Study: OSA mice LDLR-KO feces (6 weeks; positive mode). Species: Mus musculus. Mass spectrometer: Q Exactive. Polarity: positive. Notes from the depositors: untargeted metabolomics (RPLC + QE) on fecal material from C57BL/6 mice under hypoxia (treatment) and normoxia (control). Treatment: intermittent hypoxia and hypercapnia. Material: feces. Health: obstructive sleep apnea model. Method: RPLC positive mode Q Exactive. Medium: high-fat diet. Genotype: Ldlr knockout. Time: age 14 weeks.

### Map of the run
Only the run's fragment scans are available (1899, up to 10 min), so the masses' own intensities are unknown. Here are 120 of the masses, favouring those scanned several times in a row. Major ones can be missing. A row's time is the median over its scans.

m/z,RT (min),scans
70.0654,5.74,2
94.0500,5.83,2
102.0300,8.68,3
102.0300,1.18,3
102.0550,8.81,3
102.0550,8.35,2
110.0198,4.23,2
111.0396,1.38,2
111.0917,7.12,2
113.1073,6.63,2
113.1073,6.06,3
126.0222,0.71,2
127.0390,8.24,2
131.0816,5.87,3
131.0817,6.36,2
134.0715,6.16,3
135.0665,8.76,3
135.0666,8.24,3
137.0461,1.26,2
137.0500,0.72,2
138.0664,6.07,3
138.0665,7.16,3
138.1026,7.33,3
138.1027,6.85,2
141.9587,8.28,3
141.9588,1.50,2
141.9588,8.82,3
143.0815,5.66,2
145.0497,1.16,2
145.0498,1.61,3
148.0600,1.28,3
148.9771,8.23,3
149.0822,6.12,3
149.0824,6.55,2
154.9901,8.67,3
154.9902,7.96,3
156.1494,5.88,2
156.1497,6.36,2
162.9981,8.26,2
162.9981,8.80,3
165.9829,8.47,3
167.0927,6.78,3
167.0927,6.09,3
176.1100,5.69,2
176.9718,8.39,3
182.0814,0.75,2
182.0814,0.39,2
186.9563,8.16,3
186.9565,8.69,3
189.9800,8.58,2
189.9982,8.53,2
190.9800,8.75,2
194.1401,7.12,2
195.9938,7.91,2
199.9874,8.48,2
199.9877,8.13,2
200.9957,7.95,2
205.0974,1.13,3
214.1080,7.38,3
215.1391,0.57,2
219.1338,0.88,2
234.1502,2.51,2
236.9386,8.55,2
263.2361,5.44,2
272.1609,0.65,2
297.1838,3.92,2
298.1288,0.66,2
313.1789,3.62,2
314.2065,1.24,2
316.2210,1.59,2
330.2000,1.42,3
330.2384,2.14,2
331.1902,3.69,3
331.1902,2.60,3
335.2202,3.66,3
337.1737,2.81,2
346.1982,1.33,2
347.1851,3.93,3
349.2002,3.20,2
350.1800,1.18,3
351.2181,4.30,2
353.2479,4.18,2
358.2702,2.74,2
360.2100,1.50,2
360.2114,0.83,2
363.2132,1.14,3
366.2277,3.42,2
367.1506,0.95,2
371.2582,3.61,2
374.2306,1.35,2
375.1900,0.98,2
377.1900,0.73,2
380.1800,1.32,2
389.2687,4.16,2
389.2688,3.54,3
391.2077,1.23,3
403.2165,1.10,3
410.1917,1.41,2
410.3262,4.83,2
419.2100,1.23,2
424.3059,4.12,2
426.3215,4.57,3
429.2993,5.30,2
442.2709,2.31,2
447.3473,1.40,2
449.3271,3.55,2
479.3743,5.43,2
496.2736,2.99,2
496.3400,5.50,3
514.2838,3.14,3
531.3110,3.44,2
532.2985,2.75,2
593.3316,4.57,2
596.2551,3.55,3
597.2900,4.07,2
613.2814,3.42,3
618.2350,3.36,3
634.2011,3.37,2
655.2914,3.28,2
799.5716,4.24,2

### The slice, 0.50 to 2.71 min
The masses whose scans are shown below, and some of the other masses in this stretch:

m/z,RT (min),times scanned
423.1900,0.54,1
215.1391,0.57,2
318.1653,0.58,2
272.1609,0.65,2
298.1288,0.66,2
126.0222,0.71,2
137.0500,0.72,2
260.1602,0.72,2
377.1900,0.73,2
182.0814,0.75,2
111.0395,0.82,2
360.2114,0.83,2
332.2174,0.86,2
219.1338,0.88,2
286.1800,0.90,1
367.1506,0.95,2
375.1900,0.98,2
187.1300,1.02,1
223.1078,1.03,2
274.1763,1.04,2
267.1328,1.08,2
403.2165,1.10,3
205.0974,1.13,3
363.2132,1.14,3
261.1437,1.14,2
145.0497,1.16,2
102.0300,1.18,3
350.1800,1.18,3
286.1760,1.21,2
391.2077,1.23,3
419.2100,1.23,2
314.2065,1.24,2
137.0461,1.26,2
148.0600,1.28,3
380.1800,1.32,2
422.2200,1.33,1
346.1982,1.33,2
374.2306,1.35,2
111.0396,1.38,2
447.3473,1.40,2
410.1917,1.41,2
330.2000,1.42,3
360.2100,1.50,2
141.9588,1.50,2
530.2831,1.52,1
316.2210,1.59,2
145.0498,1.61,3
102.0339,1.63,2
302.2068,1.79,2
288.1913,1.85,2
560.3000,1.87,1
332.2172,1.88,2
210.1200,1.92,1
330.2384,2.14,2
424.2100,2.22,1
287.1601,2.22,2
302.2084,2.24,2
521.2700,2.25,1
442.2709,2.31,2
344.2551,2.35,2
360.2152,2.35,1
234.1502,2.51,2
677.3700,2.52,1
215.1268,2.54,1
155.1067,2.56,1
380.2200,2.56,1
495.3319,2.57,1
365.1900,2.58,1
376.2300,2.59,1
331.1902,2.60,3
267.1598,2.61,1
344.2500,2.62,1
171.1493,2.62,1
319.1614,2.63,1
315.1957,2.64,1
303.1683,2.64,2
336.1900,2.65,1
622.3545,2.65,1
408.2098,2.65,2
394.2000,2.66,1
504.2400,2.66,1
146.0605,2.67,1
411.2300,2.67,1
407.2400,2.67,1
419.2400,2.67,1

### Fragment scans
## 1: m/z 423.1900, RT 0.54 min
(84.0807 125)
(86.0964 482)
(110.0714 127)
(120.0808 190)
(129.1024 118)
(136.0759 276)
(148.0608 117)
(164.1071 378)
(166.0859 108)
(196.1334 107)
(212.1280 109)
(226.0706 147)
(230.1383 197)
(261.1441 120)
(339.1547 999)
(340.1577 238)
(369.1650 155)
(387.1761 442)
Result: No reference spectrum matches. Formula: undetermined. Fragments with one fitting formula: 120.0808 C8H10N+, 86.0964 C5H12N+, 84.0807 C5H10N+. Possible markers: 120.0808 (phenylalanine immonium), 86.0964 (leucine or isoleucine immonium).

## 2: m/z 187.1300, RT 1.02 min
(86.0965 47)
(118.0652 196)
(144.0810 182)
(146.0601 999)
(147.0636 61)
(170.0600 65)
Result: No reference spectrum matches. Formula: undetermined.

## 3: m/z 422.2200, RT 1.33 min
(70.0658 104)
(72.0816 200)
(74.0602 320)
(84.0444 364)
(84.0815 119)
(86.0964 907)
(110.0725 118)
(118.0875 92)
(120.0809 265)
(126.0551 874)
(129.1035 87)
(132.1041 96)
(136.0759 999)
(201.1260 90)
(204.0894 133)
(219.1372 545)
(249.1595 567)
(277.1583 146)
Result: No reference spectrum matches. Formula: undetermined. Fragments with one fitting formula: 120.0809 C8H10N+, 86.0964 C5H12N+, 84.0815 C5H10N+, 84.0444 C4H6NO+, 74.0602 C3H8NO+, 72.0816 C4H10N+, 70.0658 C4H8N+. Possible markers: 120.0809 (phenylalanine immonium), 86.0964 (leucine or isoleucine immonium), 84.0444 (glutamate or glutamine fragment).

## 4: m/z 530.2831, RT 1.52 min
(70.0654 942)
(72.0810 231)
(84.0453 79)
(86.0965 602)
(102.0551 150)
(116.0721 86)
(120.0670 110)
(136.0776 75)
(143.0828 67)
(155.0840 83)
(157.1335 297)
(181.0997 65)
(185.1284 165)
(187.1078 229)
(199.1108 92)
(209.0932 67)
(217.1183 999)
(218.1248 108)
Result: Tentative composition C23H40N5O9+. Confidence 0.90.
Fragment ions: 70.0654 = C4H8N+; 72.0810 = C4H10N+; 84.0453 = C4H6NO+; 86.0965 = C5H12N+; 102.0551 = C4H8NO2+; 157.1335 = C8H17N2O+; 185.1284 = C9H17N2O2+; 187.1078 = C8H15N2O3+; 199.1108 = C14H15O+; 209.0932 = C10H13N2O3+; 217.1183 = C9H17N2O4+; 218.1248 = C7H16N5O3+

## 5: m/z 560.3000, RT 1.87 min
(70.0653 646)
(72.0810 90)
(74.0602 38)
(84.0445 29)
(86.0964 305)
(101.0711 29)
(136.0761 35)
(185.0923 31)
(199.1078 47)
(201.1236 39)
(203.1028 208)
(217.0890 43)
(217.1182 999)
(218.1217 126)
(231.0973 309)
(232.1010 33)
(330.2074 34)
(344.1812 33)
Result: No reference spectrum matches. Formula: undetermined. Fragments with one fitting formula: 86.0964 C5H12N+, 72.0810 C4H10N+, 70.0653 C4H8N+. Possible markers: 86.0964 (leucine or isoleucine immonium), 70.0653 (proline immonium).

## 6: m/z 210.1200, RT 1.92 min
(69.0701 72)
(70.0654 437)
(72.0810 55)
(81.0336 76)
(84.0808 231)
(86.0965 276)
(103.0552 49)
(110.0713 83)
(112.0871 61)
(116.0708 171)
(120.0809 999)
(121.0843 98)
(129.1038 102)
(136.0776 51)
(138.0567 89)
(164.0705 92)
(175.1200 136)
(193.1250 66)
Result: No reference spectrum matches. Formula: undetermined. Fragments with one fitting formula: 116.0708 C5H10NO2+, 86.0965 C5H12N+, 84.0808 C5H10N+, 72.0810 C4H10N+, 70.0654 C4H8N+, 69.0701 C5H9+. Possible markers: 86.0965 (leucine or isoleucine immonium), 84.0808 (lysine or pipecolate immonium), 70.0654 (proline immonium).

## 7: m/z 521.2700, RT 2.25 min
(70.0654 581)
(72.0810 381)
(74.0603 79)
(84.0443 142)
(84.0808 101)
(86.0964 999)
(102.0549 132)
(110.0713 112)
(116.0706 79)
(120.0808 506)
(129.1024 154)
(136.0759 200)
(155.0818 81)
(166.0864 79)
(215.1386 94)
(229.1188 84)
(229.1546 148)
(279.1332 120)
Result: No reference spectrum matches. Formula candidates: C23H41N2O11+, score 0.14. Fragments with one fitting formula: 120.0808 C8H10N+, 116.0706 C5H10NO2+, 102.0549 C4H8NO2+, 86.0964 C5H12N+, 84.0808 C5H10N+, 84.0443 C4H6NO+, 74.0603 C3H8NO+, 72.0810 C4H10N+, 70.0654 C4H8N+. Possible markers: 120.0808 (phenylalanine immonium), 86.0964 (leucine or isoleucine immonium), 70.0654 (proline immonium).

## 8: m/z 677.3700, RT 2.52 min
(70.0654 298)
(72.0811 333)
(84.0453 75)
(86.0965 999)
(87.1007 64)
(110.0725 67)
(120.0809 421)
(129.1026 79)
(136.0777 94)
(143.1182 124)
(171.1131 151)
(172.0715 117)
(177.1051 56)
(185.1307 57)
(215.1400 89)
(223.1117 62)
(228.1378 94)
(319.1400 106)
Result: Tentative composition C36H49N6O7+. This spectrum alone may not be enough to confirm it. Confidence 0.58.
Fragment ions: 70.0654 = C4H8N+; 72.0811 = C4H10N+; 84.0453 = C4H6NO+; 86.0965 = C5H12N+; 120.0809 = C8H10N+; 129.1026 = C6H13N2O+; 143.1182 = C7H15N2O+; 171.1131 = C8H15N2O2+; 172.0715 = C6H10N3O3+; 215.1400 = C10H19N2O3+; 223.1117 = C16H15O+; 228.1378 = C15H18NO+; 319.1400 = C15H19N4O4+

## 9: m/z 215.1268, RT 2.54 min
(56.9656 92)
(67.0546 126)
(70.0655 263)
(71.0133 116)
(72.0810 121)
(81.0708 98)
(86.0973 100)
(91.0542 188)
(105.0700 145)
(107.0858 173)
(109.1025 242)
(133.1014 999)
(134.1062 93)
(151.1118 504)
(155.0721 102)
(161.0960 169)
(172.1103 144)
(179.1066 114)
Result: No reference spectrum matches. Formula: undetermined. Mass differences fit 2 H2O to 179.1066, 3 H2O to 161.0960, CH2O2 + H2O to 151.1118. Fragments with one fitting formula: 107.0858 C8H11+, 86.0973 C5H12N+, 81.0708 C6H9+, 72.0810 C4H10N+, 71.0133 C3H3O2+, 70.0655 C4H8N+, 67.0546 C5H7+. Possible markers: 70.0655 (proline immonium).

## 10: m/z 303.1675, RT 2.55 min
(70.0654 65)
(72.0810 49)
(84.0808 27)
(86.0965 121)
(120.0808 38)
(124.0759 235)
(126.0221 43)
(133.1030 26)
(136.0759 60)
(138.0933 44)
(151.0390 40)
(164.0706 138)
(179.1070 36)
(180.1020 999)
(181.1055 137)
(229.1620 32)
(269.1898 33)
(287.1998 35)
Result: Tentative composition C17H23N2O3+. Confidence 0.53.
Fragment ions: 70.0654 = C4H8N+; 72.0810 = C4H10N+; 86.0965 = C5H12N+; 124.0759 = C7H10NO+ loss of C10H13NO2; 136.0759 = C8H10NO+ loss of C9H13NO2; 151.0390 = C8H7O3+ loss of C9H16N2; 164.0706 = C9H10NO2+ loss of C8H13NO; 180.1020 = C10H14NO2+ loss of C7H9NO

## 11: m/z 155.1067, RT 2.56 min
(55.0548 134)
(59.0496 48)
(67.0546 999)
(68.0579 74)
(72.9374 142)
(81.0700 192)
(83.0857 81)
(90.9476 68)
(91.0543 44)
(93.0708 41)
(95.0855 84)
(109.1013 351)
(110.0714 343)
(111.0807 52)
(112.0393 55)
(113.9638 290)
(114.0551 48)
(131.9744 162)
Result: C9H15O2+; most likely C9H14O2 as [M+H]+. No structure assigned. Confidence 0.90.
Fragment ions: 55.0548 = C4H7+ loss of C5H8O2; 59.0496 = C3H7O+ loss of C6H8O; 67.0546 = C5H7+ loss of C4H8O2; 81.0700 = C6H9+ loss of C3H6O2; 83.0857 = C6H11+ loss of C3H4O2; 91.0543 = C7H7+; 93.0708 = C7H9+ loss of C2H6O2; 95.0855 = C7H11+ loss of C2H4O2; 109.1013 = C8H13+ loss of CH2O2; 111.0807 = C7H11O+ loss of C2H4O

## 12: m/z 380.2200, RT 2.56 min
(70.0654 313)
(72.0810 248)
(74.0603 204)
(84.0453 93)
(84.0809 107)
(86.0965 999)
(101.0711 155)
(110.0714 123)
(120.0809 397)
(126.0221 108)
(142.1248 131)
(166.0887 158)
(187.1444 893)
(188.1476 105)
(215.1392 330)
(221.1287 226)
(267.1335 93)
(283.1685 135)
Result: Tentatively Thr-Ile-Phe, CCC(C)C(NC(=O)C(N)C(C)O)C(=O)NC(Cc1ccccc1)C(=O)O or a related isomer (C19H29N3O5, [M+H]+). Confidence 0.52. Class: Polypeptides.
Structure candidates for C19H29N3O5 [M+H]+, most likely first: Thr-Ile-Phe, CCC(C)C(NC(=O)C(N)C(C)O)C(=O)NC(Cc1ccccc1)C(=O)O 0.44; Thr-Leu-Phe, CC(C)CC(NC(=O)C(N)C(C)O)C(=O)NC(Cc1ccccc1)C(=O)O 0.07; none of these 0.49
Fragment ions: 70.0654 = C4H8N+; 72.0810 = C4H10N+; 74.0603 = C3H8NO+; 84.0453 = C4H6NO+; 84.0809 = C5H10N+; 86.0965 = C5H12N+; 101.0711 = C4H9N2O+; 110.0714 = C5H8N3+; 120.0809 = C8H10N+; 187.1444 = C9H19N2O2+ loss of C10H11NO3; 215.1392 = C10H19N2O3+ loss of C9H11NO2; 221.1287 = C12H17N2O2+ loss of C7H13NO3; 267.1335 = C13H19N2O4+ loss of C6H11NO; 283.1685 = C17H21N3O+•

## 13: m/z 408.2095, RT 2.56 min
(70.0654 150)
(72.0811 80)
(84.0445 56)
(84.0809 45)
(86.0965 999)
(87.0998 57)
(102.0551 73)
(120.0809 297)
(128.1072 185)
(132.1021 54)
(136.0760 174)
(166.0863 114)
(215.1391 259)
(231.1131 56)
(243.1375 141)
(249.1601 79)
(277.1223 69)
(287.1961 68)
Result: Tentatively Ile-Glu-Phe, CCC(C)C(N)C(=O)NC(CCC(=O)O)C(=O)NC(Cc1ccccc1)C(=O)O or a related isomer (C20H29N3O6, [M+H]+). Confidence 0.52.
Structure candidates for C20H29N3O6 [M+H]+, most likely first: Ile-Glu-Phe, CCC(C)C(N)C(=O)NC(CCC(=O)O)C(=O)NC(Cc1ccccc1)C(=O)O 0.34; Leu-Glu-Phe, CC(C)CC(N)C(=O)NC(CCC(=O)O)C(=O)NC(Cc1ccccc1)C(=O)O 0.09; Glu-Ile-Phe, CCC(C)C(NC(=O)C(N)CCC(=O)O)C(=O)NC(Cc1ccccc1)C(=O)O 0.04; none of these 0.53
Fragment ions: 70.0654 = C4H8N+; 72.0811 = C4H10N+; 84.0445 = C4H6NO+; 84.0809 = C5H10N+; 86.0965 = C5H12N+; 102.0551 = C4H8NO2+; 120.0809 = C8H10N+; 128.1072 = C7H14NO+; 132.1021 = C6H14NO2+; 136.0760 = C8H10NO+; 166.0863 = C9H12NO2+; 215.1391 = C10H19N2O3+ loss of C10H11NO3; 231.1131 = C13H15N2O2+ loss of C7H15NO4; 243.1375 = C16H19O2+ loss of C4H11N3O4; 249.1601 = C14H21N2O2+ loss of C6H9NO4; 277.1223 = C19H17O2+; 287.1961 = C14H27N2O4+ loss of C6H3NO2

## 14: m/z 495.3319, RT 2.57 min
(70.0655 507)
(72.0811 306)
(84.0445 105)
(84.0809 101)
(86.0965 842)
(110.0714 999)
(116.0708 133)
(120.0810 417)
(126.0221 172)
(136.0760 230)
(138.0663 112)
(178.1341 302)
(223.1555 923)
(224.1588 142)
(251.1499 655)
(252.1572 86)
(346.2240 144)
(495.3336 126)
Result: C24H43N6O5+; most likely C24H42N6O5 as [M+H]+. No structure assigned. Confidence 0.85.
Fragment ions: 70.0655 = C4H8N+; 72.0811 = C4H10N+; 84.0445 = C4H6NO+; 84.0809 = C5H10N+; 86.0965 = C5H12N+; 110.0714 = C5H8N3+; 116.0708 = C5H10NO2+; 120.0810 = C8H10N+; 136.0760 = C8H10NO+; 138.0663 = C6H8N3O+; 178.1341 = C10H16N3+; 251.1499 = C12H19N4O2+; 252.1572 = C9H22N3O5+; 346.2240 = C18H28N5O2+ loss of C6H15NO3; 495.3336 = C24H43N6O5+ (precursor)

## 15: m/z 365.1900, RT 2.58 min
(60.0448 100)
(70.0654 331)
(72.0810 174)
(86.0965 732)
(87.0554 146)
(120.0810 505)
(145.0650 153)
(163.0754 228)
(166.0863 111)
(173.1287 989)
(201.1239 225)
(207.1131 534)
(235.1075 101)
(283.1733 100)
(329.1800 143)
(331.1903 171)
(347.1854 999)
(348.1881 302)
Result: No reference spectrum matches. Formula: undetermined. Fragments with one fitting formula: 120.0810 C8H10N+, 87.0554 C3H7N2O+, 86.0965 C5H12N+, 72.0810 C4H10N+, 70.0654 C4H8N+, 60.0448 C2H6NO+. Possible markers: 120.0810 (phenylalanine immonium), 86.0965 (leucine or isoleucine immonium), 70.0654 (proline immonium).

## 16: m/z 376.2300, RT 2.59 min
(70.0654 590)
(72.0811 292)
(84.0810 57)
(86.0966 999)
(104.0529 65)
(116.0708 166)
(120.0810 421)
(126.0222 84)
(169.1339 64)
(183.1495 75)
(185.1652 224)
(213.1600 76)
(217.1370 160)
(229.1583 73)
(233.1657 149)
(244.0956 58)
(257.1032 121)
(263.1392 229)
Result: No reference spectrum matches. Formula: undetermined. Fragments with one fitting formula: 120.0810 C8H10N+, 116.0708 C5H10NO2+, 86.0966 C5H12N+, 84.0810 C5H10N+, 72.0811 C4H10N+, 70.0654 C4H8N+. Possible markers: 120.0810 (phenylalanine immonium), 86.0966 (leucine or isoleucine immonium), 70.0654 (proline immonium).

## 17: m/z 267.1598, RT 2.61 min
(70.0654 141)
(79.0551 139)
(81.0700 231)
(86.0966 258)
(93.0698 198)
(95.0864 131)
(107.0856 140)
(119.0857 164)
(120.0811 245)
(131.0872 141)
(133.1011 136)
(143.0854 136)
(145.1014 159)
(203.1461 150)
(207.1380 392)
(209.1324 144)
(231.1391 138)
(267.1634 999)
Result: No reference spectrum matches. Formula: undetermined. Mass differences fit 2 H2O to 231.1391, C2H4O2 to 207.1380. Fragments with one fitting formula: 145.1014 C11H13+, 133.1011 C10H13+, 120.0811 C8H10N+, 119.0857 C9H11+, 107.0856 C8H11+, 95.0864 C7H11+, 93.0698 C7H9+, 86.0966 C5H12N+, 81.0700 C6H9+, 79.0551 C6H7+, 70.0654 C4H8N+. Possible markers: 120.0811 (phenylalanine immonium), 86.0966 (leucine or isoleucine immonium), 70.0654 (proline immonium).

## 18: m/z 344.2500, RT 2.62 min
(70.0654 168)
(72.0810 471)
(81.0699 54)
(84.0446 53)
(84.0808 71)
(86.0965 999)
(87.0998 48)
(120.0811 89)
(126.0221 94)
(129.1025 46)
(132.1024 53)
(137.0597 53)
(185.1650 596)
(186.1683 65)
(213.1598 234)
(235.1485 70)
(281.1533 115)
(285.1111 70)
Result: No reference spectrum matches. Formula: undetermined. Fragments with one fitting formula: 120.0811 C8H10N+, 86.0965 C5H12N+, 84.0808 C5H10N+, 84.0446 C4H6NO+, 81.0699 C6H9+, 72.0810 C4H10N+, 70.0654 C4H8N+. Possible markers: 86.0965 (leucine or isoleucine immonium), 70.0654 (proline immonium).

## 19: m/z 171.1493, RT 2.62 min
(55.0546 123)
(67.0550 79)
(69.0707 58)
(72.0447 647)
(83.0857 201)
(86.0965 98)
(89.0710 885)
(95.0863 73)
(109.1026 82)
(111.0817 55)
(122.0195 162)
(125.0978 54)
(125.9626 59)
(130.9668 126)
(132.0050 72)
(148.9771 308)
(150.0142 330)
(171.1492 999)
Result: Tentatively 3-Cyclohexyl-1,1-dimethylurea, CN(C)C(=O)NC1CCCCC1 (C9H18N2O, [M+H]+). Confidence 0.61.
Structure candidates for C9H18N2O [M+H]+, most likely first: 3-Cyclohexyl-1,1-dimethylurea, CN(C)C(=O)NC1CCCCC1 0.61; none of these 0.39
Fragment ions: 55.0546 = C4H7+ loss of C5H12N2O; 67.0550 = C5H7+ loss of C4H12N2O; 69.0707 = C5H9+ loss of C4H10N2O; 72.0447 = C3H6NO+ loss of C6H13N; 83.0857 = C6H11+ loss of C3H8N2O; 86.0965 = C5H12N+ loss of C4H7NO; 89.0710 = C3H9N2O+ loss of C6H10; 95.0863 = C7H11+ loss of C2H8N2O; 171.1492 = C9H19N2O+ (precursor)

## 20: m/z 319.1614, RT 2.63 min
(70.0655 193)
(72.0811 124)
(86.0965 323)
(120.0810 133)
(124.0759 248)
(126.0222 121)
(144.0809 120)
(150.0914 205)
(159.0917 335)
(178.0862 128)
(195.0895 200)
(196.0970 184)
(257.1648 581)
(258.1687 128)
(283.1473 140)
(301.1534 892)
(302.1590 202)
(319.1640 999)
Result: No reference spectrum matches. Formula: undetermined. Fragments with one fitting formula: 120.0810 C8H10N+, 86.0965 C5H12N+, 72.0811 C4H10N+, 70.0655 C4H8N+. Possible markers: 86.0965 (leucine or isoleucine immonium), 70.0655 (proline immonium).

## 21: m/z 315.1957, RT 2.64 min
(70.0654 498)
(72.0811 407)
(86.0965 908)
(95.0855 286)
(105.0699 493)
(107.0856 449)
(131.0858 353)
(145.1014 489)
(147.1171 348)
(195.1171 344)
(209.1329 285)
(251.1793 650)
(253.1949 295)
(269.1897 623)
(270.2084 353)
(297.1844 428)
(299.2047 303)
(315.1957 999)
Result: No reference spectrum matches. Formula: undetermined. Mass differences fit H2O to 297.1844, CH2O2 to 269.1897, CH2O2 + H2O to 251.1793. Fragments with one fitting formula: 147.1171 C11H15+, 145.1014 C11H13+, 131.0858 C10H11+, 107.0856 C8H11+, 105.0699 C8H9+, 95.0855 C7H11+, 86.0965 C5H12N+, 72.0811 C4H10N+, 70.0654 C4H8N+. Possible markers: 86.0965 (leucine or isoleucine immonium), 70.0654 (proline immonium).

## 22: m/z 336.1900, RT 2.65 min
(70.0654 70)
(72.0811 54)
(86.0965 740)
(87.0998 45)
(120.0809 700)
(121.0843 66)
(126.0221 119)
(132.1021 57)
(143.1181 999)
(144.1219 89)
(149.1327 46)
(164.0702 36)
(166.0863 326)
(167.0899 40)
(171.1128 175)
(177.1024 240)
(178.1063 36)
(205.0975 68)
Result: Tentatively Gly-Leu-Phe, CC(C)CC(NC(=O)CN)C(=O)NC(Cc1ccccc1)C(=O)O or a related isomer (C17H25N3O4, [M+H]+). Confidence 0.52.
Structure candidates for C17H25N3O4 [M+H]+, most likely first: Gly-Leu-Phe, CC(C)CC(NC(=O)CN)C(=O)NC(Cc1ccccc1)C(=O)O 0.29; Gly-Phe-Leu, CC(C)CC(NC(=O)C(Cc1ccccc1)NC(=O)CN)C(=O)O 0.05; Gly-Phe-Ile, CCC(C)C(NC(=O)C(Cc1ccccc1)NC(=O)CN)C(=O)O 0.05; Gly-Ile-Phe, CCC(C)C(NC(=O)CN)C(=O)NC(Cc1ccccc1)C(=O)O 0.05; none of these 0.56
Fragment ions: 70.0654 = C4H8N+; 72.0811 = C4H10N+; 86.0965 = C5H12N+; 120.0809 = C8H10N+; 132.1021 = C6H14NO2+; 143.1181 = C7H15N2O+ loss of C10H11NO3; 149.1327 = C11H17+ loss of C6H9N3O4; 166.0863 = C9H12NO2+ loss of C8H14N2O2; 171.1128 = C8H15N2O2+ loss of C9H11NO2; 177.1024 = C10H13N2O+ loss of C7H13NO3; 205.0975 = C11H13N2O2+ loss of C6H13NO2

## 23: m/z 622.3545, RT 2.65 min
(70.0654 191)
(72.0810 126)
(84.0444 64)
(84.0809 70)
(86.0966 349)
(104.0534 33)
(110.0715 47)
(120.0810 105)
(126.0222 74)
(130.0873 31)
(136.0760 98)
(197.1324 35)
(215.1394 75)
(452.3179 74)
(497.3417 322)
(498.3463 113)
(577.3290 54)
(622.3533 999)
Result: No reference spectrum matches. Formula: undetermined. Fragments with one fitting formula: 130.0873 C6H12NO2+, 120.0810 C8H10N+, 86.0966 C5H12N+, 84.0809 C5H10N+, 84.0444 C4H6NO+, 72.0810 C4H10N+, 70.0654 C4H8N+. Possible markers: 120.0810 (phenylalanine immonium), 86.0966 (leucine or isoleucine immonium), 84.0809 (lysine or pipecolate immonium).

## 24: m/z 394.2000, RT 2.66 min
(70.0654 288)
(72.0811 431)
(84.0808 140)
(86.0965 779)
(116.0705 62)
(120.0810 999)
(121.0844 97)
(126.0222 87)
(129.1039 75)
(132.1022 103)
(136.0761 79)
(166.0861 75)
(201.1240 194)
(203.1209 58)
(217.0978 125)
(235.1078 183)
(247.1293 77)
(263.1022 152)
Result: Tentatively Leu-Asp-Phe, CC(C)CC(N)C(=O)NC(CC(=O)O)C(=O)NC(Cc1ccccc1)C(=O)O or a related isomer (C19H27N3O6, [M+H]+). Confidence 0.52.
Fragment ions: 70.0654 = C4H8N+; 72.0811 = C4H10N+; 84.0808 = C5H10N+; 86.0965 = C5H12N+; 116.0705 = C5H10NO2+; 120.0810 = C8H10N+; 132.1022 = C6H14NO2+; 136.0761 = C8H10NO+; 166.0861 = C9H12NO2+; 201.1240 = C9H17N2O3+ loss of C10H11NO3; 217.0978 = C12H13N2O2+ loss of C7H15NO4; 235.1078 = C12H15N2O3+ loss of C7H13NO3; 247.1293 = C10H19N2O5+ loss of C9H9NO; 263.1022 = C13H15N2O4+ loss of C6H13NO2

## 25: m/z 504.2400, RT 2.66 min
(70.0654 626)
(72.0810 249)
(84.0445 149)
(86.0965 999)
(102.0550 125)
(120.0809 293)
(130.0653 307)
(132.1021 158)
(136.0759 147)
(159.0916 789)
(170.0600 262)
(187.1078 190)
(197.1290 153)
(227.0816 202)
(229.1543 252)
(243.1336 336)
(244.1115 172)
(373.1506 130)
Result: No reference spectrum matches. Formula candidates: C18H38N3O13+, score 0.14. Fragments with one fitting formula: 159.0916 C10H11N2+, 130.0653 C9H8N+, 120.0809 C8H10N+, 102.0550 C4H8NO2+, 86.0965 C5H12N+, 84.0445 C4H6NO+, 72.0810 C4H10N+, 70.0654 C4H8N+. Possible markers: 159.0916 (tryptophan immonium), 130.0653 (indole methylene), 120.0809 (phenylalanine immonium).

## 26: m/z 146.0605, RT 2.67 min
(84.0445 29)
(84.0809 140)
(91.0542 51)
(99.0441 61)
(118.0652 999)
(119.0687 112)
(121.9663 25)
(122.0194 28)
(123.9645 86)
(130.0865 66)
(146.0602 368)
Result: Ion formula C9H8NO+; adduct and structure open. Confidence 0.97. Class: Indoles and derivatives. This scan alone may not settle the call.
Fragment ions: 91.0542 = C7H7+ loss of C2HNO; 118.0652 = C8H8N+ loss of CO; 146.0602 = C9H8NO+ (precursor)

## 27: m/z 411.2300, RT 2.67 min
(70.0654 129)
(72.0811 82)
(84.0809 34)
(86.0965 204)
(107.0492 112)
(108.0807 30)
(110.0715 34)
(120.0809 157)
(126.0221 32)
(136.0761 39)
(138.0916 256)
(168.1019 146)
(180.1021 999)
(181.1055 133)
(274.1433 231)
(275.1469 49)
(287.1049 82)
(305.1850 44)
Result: C24H31N2O4+; most likely C24H30N2O4 as [M+H]+. No structure assigned. This scan alone may not settle the call. Confidence 0.77.
Fragment ions: 70.0654 = C4H8N+; 72.0811 = C4H10N+; 86.0965 = C5H12N+; 107.0492 = C7H7O+; 120.0809 = C8H10N+; 138.0916 = C8H12NO+; 168.1019 = C9H14NO2+; 180.1021 = C10H14NO2+; 274.1433 = C16H20NO3+ loss of C8H11NO; 305.1850 = C17H25N2O3+ loss of C7H6O

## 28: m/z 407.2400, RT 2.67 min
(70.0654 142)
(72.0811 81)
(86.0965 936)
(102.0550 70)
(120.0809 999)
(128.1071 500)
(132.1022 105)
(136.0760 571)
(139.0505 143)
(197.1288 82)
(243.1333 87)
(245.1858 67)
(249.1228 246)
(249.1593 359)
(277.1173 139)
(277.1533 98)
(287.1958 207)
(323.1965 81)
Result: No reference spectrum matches. Formula: undetermined. Fragments with one fitting formula: 120.0809 C8H10N+, 102.0550 C4H8NO2+, 86.0965 C5H12N+, 72.0811 C4H10N+, 70.0654 C4H8N+. Possible markers: 120.0809 (phenylalanine immonium), 86.0965 (leucine or isoleucine immonium).

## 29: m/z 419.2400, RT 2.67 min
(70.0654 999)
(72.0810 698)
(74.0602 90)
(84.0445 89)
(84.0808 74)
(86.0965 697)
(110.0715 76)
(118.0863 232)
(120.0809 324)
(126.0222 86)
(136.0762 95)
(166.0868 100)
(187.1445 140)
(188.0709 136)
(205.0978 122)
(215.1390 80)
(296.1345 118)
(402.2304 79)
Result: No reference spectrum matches. Formula candidates: C19H35N2O8+, score 0.08. Fragments with one fitting formula: 120.0809 C8H10N+, 118.0863 C5H12NO2+, 86.0965 C5H12N+, 84.0808 C5H10N+, 84.0445 C4H6NO+, 74.0602 C3H8NO+, 72.0810 C4H10N+, 70.0654 C4H8N+. Possible markers: 120.0809 (phenylalanine immonium), 86.0965 (leucine or isoleucine immonium), 70.0654 (proline immonium).

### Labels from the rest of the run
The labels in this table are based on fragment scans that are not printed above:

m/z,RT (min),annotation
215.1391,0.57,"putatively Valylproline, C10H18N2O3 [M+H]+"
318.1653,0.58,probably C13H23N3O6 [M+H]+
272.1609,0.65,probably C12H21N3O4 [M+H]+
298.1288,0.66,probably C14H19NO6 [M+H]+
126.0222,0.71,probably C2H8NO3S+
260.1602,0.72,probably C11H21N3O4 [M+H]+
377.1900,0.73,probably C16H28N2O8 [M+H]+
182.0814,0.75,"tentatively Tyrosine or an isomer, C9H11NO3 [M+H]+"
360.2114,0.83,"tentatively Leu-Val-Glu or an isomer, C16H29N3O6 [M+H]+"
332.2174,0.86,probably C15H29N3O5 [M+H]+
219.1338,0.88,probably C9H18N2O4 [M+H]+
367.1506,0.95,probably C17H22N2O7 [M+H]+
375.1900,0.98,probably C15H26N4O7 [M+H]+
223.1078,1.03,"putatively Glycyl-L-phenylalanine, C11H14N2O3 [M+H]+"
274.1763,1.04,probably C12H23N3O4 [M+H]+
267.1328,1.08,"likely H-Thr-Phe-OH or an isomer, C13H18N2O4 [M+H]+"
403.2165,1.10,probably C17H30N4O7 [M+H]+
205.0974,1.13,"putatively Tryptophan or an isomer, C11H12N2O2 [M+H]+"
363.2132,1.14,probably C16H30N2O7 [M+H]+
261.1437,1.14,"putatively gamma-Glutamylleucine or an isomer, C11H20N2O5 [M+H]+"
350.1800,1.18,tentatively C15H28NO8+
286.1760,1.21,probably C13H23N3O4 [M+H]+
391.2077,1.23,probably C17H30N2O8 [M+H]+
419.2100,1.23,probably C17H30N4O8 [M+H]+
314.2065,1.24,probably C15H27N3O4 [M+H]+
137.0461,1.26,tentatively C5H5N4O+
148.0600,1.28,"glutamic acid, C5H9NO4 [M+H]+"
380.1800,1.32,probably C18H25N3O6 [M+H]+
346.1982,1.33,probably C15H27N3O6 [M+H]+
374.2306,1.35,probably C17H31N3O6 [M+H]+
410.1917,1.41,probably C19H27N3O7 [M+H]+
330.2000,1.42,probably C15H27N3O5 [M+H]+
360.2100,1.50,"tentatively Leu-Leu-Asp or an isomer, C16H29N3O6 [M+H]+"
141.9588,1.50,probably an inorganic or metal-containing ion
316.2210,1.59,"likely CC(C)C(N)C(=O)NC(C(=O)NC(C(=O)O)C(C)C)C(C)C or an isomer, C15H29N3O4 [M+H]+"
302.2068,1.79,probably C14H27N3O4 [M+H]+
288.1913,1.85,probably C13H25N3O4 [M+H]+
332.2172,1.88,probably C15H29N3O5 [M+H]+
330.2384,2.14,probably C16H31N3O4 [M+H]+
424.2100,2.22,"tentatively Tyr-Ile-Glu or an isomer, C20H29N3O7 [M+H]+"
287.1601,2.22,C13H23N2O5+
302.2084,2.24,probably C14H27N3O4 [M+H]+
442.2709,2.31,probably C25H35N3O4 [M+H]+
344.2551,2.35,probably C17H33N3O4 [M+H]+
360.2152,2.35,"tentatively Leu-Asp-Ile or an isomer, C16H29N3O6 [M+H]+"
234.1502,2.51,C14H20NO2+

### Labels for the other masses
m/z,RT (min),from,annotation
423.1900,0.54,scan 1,not assigned
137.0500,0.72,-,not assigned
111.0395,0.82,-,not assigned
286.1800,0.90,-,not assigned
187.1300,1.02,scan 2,not assigned
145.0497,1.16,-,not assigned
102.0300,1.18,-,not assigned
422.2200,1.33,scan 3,not assigned
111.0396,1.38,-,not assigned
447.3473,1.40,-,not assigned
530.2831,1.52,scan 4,tentatively C23H40N5O9+
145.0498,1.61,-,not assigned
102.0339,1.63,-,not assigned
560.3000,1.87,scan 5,not assigned
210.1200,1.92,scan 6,not assigned
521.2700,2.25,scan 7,not assigned
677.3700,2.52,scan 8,tentatively C36H49N6O7+
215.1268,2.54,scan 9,not assigned
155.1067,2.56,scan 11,probably C9H14O2 [M+H]+
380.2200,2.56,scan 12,"tentatively Thr-Ile-Phe or an isomer, C19H29N3O5 [M+H]+"
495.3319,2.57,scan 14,probably C24H42N6O5 [M+H]+
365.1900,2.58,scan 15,not assigned
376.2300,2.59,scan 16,not assigned
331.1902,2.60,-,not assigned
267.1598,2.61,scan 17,not assigned
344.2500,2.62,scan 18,not assigned
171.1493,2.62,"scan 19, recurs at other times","tentatively 3-Cyclohexyl-1,1-dimethylurea, C9H18N2O [M+H]+ (perhaps background, or a peak's tail)"
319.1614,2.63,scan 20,not assigned
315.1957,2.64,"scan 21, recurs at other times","not assigned (perhaps background, or a peak's tail)"
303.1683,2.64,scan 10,tentatively C17H23N2O3+
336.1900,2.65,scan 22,"tentatively Gly-Leu-Phe or an isomer, C17H25N3O4 [M+H]+"
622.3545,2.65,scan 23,not assigned
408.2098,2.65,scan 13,"tentatively Ile-Glu-Phe or an isomer, C20H29N3O6 [M+H]+"
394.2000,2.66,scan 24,"tentatively Leu-Asp-Phe or an isomer, C19H27N3O6 [M+H]+"
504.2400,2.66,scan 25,not assigned
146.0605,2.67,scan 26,probably C9H8NO+
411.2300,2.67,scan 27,probably C24H30N2O4 [M+H]+
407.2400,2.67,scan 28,not assigned
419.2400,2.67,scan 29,not assigned